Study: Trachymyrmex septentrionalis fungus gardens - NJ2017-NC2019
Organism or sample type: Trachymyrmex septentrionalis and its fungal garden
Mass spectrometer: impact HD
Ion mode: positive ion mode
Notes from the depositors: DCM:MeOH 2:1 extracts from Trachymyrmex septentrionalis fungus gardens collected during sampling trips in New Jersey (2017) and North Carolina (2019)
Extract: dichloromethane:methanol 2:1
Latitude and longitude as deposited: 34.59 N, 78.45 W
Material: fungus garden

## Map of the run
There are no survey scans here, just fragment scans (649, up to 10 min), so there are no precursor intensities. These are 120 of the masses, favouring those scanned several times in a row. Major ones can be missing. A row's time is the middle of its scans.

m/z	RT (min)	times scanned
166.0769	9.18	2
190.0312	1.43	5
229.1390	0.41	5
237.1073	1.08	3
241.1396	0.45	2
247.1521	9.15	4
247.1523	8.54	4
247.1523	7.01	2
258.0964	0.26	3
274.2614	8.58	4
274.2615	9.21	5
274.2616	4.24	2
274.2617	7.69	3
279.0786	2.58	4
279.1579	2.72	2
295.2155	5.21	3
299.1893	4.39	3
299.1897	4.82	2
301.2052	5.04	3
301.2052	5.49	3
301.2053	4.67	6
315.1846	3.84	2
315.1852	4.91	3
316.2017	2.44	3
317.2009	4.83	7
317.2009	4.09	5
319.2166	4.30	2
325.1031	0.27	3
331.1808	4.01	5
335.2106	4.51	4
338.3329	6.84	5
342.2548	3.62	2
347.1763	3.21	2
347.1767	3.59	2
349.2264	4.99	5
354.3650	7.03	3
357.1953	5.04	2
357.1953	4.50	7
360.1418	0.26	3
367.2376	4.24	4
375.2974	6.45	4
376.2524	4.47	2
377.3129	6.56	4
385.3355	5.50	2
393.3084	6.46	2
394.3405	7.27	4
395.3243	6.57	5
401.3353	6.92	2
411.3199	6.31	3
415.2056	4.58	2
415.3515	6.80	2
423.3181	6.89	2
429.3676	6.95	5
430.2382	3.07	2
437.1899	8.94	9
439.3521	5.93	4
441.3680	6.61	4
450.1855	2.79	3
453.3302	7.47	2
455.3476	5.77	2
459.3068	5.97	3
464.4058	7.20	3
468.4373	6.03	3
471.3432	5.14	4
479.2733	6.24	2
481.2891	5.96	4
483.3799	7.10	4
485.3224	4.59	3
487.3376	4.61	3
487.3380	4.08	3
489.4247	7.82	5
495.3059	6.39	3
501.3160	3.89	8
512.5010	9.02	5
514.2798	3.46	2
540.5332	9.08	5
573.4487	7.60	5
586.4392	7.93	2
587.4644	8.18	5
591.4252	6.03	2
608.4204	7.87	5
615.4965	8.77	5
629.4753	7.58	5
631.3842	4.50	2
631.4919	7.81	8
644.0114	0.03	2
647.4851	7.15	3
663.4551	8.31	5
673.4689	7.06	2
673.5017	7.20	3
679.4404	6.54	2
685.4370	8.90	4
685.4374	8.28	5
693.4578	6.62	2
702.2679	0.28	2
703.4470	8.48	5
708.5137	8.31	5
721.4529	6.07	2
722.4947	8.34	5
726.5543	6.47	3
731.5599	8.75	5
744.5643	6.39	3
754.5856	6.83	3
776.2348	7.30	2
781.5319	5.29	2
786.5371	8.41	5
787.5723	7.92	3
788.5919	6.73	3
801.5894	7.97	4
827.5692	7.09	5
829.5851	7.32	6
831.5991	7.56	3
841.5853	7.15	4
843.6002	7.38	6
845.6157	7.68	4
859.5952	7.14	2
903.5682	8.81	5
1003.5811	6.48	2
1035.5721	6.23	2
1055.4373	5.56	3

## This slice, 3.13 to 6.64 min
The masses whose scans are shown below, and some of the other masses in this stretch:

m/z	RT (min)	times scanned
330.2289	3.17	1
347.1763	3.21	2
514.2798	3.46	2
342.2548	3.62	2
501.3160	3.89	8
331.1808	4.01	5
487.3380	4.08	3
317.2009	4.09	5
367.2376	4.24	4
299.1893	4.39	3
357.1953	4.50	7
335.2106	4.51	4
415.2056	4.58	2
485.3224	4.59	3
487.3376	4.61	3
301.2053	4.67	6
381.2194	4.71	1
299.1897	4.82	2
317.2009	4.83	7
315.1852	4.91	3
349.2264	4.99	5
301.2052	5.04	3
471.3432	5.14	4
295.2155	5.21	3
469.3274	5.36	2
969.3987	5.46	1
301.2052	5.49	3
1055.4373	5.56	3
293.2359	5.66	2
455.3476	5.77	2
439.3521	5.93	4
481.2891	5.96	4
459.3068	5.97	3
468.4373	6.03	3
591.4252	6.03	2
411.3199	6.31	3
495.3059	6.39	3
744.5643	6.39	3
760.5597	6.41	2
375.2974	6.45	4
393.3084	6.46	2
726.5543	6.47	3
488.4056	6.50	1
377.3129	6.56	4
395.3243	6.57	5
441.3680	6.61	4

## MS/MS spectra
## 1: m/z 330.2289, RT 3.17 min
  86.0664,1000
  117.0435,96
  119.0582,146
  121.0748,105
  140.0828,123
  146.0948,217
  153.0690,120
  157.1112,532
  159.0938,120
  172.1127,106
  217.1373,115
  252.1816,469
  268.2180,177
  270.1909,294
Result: Precursor loses C6H6 to 252.1816.

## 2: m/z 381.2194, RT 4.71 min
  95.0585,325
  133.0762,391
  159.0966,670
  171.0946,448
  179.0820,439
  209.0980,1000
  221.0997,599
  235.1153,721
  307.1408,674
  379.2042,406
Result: Best ion formula, uncertain: C23H29N2O3+. A better scan would help confirm this.

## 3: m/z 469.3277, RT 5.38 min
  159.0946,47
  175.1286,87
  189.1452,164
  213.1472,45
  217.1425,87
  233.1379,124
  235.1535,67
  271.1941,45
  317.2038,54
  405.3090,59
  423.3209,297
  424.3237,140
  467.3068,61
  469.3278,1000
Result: Precursor loses CH2O2 to 423.3209.

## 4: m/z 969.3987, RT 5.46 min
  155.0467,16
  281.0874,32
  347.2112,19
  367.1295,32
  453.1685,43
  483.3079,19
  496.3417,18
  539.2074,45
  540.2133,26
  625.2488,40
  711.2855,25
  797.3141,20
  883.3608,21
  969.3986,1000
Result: C44H66NaO22+; most likely C44H66O22 as [M+Na]+. No structure assigned. A better scan would help confirm this. (p = 0.72).
Peaks:
- m/z 155.0467 C9H8NaO+
- m/z 281.0874 C10H17O9+
- m/z 483.3079 C28H44NaO5+
- m/z 625.2488 C30H41O14+
- m/z 883.3608 C42H59O20+
- m/z 969.3986 C44H66NaO22+ precursor
Chance of each structure for C44H66O22 [M+Na]+:
- CC1CC(=O)OC(C)CC(=O)OC(C)CC(=O)OC(C)CC(=O)OC(C)CC(=O)OC(C)CC(=O)OC(C)CC(=O)OC(C)CC(=O)OC(C)CC(=O)OC(C)CC(=O)OC(C)CC(=O)O1 (in silico): 13%
- none of these: 87%

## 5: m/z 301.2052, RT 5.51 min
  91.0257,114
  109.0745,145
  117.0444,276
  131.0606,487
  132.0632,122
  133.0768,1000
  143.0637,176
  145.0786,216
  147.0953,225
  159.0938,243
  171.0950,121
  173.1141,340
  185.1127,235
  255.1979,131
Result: No annotation.

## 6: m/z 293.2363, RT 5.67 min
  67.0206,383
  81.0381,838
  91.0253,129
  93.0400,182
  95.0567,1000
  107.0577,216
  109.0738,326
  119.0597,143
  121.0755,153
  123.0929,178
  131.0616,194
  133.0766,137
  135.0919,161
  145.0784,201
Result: Not annotated.

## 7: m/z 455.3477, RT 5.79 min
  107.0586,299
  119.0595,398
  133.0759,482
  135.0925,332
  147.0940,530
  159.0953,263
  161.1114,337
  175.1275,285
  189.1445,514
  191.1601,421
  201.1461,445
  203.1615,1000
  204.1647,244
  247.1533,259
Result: Small ions: 133.0759 C8H9N2+.

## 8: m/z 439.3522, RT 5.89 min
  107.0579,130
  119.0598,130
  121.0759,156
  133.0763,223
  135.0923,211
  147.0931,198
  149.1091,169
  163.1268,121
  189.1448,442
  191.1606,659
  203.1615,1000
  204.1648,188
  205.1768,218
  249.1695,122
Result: Small ions: 133.0763 C8H9N2+, 121.0759 C7H9N2+.

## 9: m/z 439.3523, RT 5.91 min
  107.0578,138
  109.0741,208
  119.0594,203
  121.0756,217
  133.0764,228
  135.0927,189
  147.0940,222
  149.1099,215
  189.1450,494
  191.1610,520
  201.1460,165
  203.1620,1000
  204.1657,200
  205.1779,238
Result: Small ions: 133.0764 C8H9N2+, 121.0756 C7H9N2+.

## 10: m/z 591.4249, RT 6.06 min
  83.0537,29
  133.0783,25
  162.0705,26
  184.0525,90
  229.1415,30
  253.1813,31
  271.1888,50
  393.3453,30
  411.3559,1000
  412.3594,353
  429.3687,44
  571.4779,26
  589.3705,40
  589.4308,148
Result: Best ion formula, uncertain: C35H59O7+. A better scan would help confirm this. Some main peaks are unassigned, so the spectrum may be mixed.

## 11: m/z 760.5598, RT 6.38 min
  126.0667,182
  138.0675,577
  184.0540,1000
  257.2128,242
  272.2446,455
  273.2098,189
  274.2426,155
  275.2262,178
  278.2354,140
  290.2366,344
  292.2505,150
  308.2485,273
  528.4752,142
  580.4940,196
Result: Precursor loses C6H12O6 to 580.4940. Small ions: 126.0667 C5H8N3O+.

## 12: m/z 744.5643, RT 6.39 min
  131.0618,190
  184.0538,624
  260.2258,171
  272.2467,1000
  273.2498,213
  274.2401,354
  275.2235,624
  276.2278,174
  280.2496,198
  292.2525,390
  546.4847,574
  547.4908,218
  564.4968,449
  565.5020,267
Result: Best ion formula, uncertain: C41H78NO10+.

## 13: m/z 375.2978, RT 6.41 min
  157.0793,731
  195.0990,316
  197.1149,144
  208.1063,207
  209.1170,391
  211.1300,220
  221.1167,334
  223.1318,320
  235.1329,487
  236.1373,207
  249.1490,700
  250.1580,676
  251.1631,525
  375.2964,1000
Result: No confident match or formula.

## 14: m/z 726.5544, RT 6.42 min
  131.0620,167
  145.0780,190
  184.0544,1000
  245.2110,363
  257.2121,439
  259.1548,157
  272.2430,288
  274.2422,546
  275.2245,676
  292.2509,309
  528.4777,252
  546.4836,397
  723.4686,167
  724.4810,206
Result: No confident match or formula.

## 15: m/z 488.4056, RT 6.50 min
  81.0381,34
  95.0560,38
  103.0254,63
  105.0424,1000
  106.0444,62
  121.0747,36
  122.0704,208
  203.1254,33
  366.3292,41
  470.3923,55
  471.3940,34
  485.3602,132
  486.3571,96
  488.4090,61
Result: Tentative formulas, best first: C26H54N3O5+, score 0.16.

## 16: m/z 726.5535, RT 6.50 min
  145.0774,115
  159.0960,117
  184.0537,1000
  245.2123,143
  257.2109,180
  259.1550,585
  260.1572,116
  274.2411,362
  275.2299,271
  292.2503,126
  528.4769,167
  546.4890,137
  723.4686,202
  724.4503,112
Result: Precursor loses C6H12O6 to 546.4890.

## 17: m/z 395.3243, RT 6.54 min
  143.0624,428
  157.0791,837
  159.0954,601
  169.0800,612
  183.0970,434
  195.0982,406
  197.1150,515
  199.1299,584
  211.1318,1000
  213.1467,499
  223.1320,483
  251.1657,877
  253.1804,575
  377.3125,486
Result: Precursor loses H2O to 377.3125.

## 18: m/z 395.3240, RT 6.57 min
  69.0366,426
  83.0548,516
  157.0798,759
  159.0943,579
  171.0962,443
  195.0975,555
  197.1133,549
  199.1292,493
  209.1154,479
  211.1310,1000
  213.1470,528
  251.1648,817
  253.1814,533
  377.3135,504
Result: Precursor loses H2O to 377.3135.

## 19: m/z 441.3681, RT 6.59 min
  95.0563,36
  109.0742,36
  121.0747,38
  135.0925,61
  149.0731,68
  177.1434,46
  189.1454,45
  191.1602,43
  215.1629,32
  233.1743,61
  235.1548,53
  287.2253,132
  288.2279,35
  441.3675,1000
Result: Unknown.

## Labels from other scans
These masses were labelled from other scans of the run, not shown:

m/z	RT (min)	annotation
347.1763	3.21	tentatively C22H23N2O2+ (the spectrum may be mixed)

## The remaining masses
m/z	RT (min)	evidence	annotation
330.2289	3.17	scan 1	no label
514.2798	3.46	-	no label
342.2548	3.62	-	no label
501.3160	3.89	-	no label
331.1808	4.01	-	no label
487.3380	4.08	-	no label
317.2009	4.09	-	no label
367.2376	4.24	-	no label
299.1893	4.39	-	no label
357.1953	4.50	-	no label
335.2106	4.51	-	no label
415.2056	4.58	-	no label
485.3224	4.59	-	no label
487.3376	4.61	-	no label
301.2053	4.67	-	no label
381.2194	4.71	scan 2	tentatively C23H29N2O3+
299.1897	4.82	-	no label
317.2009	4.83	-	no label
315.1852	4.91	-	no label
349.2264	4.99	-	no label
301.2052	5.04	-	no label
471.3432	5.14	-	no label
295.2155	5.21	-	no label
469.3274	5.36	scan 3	no label
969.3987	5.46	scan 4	probably C44H66O22 [M+Na]+
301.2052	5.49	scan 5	no label
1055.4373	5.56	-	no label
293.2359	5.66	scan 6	no label
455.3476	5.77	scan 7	no label
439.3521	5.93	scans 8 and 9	no label
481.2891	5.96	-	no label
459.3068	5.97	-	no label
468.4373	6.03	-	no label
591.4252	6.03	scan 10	tentatively C35H59O7+ (the spectrum may be mixed)
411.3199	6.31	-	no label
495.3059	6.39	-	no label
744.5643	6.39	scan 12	tentatively C41H78NO10+
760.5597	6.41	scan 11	no label
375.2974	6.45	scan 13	no label
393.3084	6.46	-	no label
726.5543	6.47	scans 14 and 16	no label
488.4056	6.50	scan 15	no label
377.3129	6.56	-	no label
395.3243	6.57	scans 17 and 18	no label
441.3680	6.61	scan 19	no label